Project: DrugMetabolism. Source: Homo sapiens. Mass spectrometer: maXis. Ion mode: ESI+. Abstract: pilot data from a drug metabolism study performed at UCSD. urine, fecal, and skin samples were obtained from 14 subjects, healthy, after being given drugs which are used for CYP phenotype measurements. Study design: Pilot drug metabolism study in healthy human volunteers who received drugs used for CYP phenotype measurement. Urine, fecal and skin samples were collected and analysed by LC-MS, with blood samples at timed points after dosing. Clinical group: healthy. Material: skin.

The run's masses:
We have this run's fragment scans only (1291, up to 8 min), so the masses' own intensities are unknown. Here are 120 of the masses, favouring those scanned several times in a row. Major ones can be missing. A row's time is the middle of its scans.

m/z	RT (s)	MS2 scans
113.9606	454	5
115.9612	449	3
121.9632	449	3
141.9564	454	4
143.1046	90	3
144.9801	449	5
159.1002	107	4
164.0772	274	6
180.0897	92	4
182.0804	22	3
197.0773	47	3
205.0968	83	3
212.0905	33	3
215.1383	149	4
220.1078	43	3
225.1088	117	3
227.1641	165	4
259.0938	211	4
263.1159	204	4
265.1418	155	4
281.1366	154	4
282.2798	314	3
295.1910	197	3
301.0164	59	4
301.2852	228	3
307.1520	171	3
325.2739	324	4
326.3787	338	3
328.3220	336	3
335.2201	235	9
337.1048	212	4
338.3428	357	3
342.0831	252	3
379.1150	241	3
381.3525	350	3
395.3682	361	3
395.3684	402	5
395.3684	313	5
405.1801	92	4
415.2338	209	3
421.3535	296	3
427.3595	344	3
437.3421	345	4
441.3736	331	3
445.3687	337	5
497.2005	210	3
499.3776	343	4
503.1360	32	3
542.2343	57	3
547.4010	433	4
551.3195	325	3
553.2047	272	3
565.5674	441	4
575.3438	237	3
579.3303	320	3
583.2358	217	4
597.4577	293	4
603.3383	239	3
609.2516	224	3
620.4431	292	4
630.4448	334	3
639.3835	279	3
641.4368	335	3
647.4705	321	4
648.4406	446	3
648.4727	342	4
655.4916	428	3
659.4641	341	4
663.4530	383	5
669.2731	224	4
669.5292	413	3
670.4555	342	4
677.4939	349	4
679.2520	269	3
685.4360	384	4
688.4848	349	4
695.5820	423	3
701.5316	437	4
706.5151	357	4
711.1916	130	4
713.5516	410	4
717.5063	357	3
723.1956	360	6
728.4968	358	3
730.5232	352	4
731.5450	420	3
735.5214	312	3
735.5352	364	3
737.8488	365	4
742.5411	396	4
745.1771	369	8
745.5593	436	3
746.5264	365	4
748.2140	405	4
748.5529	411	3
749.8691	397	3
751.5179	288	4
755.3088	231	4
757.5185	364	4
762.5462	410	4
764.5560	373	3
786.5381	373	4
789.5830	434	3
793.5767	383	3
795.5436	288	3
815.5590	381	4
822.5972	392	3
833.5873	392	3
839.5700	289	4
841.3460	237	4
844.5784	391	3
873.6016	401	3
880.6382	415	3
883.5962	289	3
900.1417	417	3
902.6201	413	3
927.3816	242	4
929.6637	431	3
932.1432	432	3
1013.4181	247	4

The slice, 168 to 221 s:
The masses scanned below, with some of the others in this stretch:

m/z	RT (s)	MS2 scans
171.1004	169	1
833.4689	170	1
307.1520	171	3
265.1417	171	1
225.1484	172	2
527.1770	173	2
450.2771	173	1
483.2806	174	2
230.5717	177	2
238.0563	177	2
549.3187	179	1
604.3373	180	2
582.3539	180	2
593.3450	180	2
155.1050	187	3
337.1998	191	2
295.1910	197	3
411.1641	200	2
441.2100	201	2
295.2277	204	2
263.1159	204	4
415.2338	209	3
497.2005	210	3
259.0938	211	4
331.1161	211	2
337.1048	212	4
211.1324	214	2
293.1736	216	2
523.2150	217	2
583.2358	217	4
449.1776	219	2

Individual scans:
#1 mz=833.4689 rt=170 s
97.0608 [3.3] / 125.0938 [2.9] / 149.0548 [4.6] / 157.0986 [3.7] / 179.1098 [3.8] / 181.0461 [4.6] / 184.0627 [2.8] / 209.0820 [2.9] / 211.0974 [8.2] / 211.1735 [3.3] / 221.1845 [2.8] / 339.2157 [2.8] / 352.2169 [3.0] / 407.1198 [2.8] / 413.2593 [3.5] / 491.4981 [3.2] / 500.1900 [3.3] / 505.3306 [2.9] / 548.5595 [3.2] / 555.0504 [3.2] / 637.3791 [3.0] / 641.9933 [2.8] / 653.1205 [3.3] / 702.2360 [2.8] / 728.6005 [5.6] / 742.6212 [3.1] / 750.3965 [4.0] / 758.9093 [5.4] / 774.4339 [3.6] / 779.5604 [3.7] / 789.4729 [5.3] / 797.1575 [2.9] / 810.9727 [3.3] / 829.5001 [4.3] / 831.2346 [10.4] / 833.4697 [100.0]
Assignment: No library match. Formula: undetermined. Neutral losses: CO2 to 789.4729.

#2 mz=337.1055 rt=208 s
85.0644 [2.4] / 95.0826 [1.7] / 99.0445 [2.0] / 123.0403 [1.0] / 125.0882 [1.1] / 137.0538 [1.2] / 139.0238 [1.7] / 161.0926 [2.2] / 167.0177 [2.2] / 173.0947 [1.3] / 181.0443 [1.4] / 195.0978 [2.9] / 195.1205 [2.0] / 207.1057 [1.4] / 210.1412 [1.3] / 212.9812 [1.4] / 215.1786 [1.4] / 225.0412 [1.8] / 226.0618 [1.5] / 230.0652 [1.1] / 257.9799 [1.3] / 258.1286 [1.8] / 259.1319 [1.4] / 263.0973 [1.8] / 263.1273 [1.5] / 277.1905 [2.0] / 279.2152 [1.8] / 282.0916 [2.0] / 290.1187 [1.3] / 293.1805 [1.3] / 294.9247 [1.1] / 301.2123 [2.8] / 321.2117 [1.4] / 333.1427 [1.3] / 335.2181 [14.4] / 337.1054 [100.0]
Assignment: Best ion formula, uncertain: C18H18NaO5+. Another ion of the same compound would help confirm this.

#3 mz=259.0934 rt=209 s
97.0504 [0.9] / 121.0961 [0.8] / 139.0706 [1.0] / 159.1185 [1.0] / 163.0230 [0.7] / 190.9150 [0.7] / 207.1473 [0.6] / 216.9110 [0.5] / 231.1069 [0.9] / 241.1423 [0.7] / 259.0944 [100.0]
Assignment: Best ion formula, uncertain: C13H16NaO4+. This scan alone may not settle the call.

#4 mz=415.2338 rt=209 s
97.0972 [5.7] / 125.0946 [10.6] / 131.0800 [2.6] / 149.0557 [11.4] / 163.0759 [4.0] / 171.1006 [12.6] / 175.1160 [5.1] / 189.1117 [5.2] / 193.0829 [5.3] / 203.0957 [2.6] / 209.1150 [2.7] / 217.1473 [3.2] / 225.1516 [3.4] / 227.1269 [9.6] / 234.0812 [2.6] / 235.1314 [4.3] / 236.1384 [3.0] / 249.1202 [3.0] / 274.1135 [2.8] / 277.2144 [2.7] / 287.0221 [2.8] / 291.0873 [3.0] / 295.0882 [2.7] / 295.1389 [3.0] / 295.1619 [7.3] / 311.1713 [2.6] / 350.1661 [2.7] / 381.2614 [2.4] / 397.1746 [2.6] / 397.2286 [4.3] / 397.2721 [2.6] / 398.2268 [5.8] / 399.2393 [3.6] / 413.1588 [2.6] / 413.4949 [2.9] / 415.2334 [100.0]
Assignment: The ion is C21H35O8+. This scan alone may not settle the call.

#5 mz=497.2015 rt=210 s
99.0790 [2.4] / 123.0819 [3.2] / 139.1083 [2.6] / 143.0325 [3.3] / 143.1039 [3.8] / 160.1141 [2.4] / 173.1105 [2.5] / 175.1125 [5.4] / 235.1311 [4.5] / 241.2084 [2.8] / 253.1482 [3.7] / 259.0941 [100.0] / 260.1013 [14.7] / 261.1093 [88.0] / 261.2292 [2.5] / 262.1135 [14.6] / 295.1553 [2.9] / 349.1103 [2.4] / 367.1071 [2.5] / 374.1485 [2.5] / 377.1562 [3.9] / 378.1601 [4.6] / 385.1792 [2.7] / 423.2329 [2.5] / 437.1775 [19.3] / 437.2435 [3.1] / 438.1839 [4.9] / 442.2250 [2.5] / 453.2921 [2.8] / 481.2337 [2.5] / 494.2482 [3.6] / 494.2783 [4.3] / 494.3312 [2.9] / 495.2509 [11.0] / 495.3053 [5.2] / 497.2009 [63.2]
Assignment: Best ion formula, uncertain: C22H34NaO11+. This scan alone may not settle the call.
Peaks: 497.2009: C22H34NaO11+ precursor; 175.1125: C12H15O+

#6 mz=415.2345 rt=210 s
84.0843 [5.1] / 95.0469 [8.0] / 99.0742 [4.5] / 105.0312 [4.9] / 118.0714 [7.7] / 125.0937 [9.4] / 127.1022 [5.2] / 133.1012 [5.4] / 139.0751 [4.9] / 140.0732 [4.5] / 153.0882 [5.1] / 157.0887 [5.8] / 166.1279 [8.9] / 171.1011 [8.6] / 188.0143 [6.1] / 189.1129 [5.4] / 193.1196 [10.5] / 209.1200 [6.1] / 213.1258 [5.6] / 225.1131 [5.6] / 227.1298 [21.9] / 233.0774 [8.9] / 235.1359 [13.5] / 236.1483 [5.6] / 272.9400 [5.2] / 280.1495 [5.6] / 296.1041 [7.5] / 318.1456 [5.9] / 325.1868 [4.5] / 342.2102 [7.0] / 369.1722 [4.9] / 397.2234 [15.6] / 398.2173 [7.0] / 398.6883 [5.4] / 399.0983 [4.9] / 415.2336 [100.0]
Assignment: Best ion formula, uncertain: C21H35O8+. This scan alone may not settle the call.

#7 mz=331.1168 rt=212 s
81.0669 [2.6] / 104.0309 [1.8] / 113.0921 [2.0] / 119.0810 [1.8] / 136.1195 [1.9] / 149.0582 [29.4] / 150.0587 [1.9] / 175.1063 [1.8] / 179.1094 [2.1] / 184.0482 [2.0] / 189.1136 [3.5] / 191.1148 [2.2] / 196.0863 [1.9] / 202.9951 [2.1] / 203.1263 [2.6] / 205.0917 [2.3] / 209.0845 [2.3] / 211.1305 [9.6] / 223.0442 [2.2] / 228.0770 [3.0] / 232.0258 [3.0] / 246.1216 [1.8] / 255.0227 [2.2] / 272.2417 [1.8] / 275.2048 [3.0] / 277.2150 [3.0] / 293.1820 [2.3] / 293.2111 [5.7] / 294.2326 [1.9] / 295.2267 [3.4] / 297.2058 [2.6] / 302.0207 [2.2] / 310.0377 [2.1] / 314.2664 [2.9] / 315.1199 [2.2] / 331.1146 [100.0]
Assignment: Likely formula C18H18O6 ([M+H]+, ion C18H19O6+). Likely class: Benzene and substituted derivatives. This scan alone may not settle the call.
Possible structures for C18H18O6 [M+H]+ (probability): O=C(OCCOCCOC(=O)c1ccc(O)cc1)c1ccccc1 (in silico), p=0.06; O=C(OCCOCCOC(=O)c1ccccc1O)c1ccccc1 (in silico), p=0.04; not listed, p=0.90
Peaks: 331.1146: C18H19O6+ precursor; 149.0582: C9H9O2+

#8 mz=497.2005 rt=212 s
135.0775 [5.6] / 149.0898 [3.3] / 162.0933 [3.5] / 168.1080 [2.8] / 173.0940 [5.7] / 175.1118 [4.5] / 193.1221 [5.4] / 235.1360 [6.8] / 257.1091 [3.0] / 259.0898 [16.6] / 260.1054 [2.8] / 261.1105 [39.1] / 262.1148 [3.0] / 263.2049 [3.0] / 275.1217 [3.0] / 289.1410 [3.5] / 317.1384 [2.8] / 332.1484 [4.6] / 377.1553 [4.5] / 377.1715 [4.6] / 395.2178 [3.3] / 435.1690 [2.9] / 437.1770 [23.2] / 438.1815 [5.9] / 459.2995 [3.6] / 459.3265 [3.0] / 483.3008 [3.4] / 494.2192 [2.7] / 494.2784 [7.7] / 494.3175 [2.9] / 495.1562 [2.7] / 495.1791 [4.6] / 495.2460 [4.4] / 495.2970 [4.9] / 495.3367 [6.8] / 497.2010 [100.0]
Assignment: Best ion formula, uncertain: C22H34NaO11+. This scan alone may not settle the call.
Peaks: 497.2010: C22H34NaO11+ precursor; 437.1770: C20H30NaO9+ (C2H4O2 lost); 275.1217: C14H20NaO4+; 193.1221: C12H17O2+; 175.1118: C12H15O+; 173.0940: C10H14NaO+; 135.0775: C7H12NaO+

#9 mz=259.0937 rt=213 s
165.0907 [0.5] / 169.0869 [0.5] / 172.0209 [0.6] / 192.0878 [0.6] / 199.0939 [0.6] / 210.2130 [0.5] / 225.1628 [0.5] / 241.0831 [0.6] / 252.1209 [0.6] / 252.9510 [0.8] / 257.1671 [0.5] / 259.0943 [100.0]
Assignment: Best ion formula, uncertain: C13H16NaO4+. This scan alone may not settle the call.

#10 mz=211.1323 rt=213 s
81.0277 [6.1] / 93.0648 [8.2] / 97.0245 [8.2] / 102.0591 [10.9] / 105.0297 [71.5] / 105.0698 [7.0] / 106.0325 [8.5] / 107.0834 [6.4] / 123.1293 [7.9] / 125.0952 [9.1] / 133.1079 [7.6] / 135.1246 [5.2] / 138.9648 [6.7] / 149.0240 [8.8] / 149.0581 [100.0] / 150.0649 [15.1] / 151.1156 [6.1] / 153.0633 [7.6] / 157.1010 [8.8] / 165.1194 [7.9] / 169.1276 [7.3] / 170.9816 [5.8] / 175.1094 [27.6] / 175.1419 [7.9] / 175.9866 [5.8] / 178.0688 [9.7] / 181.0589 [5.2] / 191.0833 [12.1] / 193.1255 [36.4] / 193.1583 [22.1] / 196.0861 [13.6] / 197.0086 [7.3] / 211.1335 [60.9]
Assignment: Best ion formula, uncertain: C12H19O3+.

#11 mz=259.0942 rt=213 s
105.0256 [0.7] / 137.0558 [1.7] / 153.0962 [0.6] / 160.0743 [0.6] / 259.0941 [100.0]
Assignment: The ion is C13H16NaO4+. Another ion of the same compound would help confirm this.

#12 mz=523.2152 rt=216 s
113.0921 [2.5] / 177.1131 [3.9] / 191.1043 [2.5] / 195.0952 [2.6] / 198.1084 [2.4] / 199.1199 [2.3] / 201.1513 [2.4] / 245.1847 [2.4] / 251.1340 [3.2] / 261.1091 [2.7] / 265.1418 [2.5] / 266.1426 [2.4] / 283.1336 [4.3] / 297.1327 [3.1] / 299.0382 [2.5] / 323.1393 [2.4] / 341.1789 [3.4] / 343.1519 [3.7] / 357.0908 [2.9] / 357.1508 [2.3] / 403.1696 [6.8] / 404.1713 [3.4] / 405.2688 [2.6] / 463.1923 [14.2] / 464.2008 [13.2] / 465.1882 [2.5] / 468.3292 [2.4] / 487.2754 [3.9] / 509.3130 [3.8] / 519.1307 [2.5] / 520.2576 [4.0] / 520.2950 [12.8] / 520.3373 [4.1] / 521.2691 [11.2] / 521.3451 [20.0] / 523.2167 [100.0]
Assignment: Best ion formula, uncertain: C24H36NaO11+. This scan alone may not settle the call.

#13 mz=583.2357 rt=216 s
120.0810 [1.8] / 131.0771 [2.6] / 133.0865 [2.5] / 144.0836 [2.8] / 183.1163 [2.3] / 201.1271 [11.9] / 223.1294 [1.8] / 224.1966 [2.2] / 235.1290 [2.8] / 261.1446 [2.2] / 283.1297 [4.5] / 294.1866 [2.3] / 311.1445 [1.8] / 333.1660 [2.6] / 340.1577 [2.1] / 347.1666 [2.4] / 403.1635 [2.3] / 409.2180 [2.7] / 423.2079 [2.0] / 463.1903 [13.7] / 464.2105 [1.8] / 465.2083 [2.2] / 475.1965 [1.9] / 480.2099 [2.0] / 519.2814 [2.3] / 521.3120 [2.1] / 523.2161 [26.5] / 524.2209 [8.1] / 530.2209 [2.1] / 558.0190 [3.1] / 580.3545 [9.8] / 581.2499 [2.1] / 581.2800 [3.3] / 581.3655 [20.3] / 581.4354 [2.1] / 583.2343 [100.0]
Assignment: Best ion formula, uncertain: C26H40NaO13+.
Peaks: 583.2343: C26H40NaO13+ precursor; 235.1290: C12H20NaO3+; 223.1294: C11H20NaO3+; 201.1271: C14H17O+; 183.1163: C14H15+; 133.0865: C6H13O3+

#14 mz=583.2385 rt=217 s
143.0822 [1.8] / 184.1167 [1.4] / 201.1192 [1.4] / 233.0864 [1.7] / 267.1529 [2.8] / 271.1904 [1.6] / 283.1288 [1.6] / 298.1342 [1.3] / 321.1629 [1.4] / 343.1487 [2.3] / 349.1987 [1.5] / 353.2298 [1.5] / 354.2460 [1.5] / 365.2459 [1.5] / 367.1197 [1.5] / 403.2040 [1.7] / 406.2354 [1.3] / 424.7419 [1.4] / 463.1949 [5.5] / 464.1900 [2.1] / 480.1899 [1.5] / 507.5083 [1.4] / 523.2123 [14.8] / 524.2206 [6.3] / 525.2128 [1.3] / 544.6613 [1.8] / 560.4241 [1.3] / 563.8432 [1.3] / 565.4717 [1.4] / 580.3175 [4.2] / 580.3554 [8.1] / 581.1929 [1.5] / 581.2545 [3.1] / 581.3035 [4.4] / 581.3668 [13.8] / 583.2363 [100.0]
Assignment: Best ion formula, uncertain: C26H40NaO13+. This scan alone may not settle the call.
Peaks: 583.2363: C26H40NaO13+ precursor; 523.2123: C24H36NaO11+ (C2H4O2 lost); 403.2040: C21H32NaO6+; 343.1487: C18H24NaO5+; 321.1629: C16H26NaO5+; 271.1904: C15H27O4+; 267.1529: C13H24NaO4+

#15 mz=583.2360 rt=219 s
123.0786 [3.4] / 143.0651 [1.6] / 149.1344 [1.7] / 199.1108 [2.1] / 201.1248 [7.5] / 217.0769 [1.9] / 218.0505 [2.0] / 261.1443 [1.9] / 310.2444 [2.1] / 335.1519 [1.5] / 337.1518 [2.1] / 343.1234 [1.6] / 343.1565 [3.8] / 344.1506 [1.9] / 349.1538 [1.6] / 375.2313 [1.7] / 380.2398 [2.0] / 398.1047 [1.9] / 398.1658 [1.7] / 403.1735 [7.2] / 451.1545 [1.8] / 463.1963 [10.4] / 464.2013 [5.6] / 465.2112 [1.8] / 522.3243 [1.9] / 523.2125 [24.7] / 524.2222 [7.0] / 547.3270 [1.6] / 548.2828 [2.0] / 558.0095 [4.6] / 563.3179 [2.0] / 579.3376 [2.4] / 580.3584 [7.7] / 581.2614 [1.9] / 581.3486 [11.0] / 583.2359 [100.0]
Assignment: Best ion formula, uncertain: C26H40NaO13+. This scan alone may not settle the call.
Peaks: 583.2359: C26H40NaO13+ precursor; 523.2125: C24H36NaO11+ (C2H4O2 lost); 451.1545: C20H28NaO10+; 403.1735: C20H28NaO7+; 343.1565: C13H27O10+; 343.1234: C12H23O11+; 261.1443: C14H22NaO3+; 199.1108: C14H15O+

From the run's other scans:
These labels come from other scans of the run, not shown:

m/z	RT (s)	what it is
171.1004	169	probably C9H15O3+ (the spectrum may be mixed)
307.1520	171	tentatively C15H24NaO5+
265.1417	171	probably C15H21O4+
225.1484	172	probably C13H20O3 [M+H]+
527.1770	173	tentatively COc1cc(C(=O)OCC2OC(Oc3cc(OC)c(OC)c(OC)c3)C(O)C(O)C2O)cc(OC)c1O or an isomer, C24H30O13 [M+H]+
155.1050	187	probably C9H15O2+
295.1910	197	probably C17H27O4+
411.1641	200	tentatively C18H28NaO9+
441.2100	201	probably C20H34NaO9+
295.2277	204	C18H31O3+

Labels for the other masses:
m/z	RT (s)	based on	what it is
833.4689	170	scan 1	unknown
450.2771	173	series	likely a PEG-type polymer or detergent, one of a series 44.026 Da apart in neutral mass
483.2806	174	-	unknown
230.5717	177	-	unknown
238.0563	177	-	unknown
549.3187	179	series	likely a PEG-type polymer or detergent, one of a series 44.026 Da apart in neutral mass
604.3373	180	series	likely a PEG-type polymer or detergent, one of a series 44.026 Da apart in neutral mass
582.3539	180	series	likely a PEG-type polymer or detergent, one of a series 44.026 Da apart in neutral mass
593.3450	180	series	likely a PEG-type polymer or detergent, one of a series 44.026 Da apart in neutral mass
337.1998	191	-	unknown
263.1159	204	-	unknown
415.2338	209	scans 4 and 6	probably C21H35O8+
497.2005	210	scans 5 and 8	tentatively C22H34NaO11+
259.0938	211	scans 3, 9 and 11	tentatively C13H16NaO4+
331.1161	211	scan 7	probably C18H18O6 [M+H]+
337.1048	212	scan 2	tentatively C18H18NaO5+
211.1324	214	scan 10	tentatively C12H19O3+
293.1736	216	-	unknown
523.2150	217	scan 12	tentatively C24H36NaO11+
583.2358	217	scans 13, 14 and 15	tentatively C26H40NaO13+
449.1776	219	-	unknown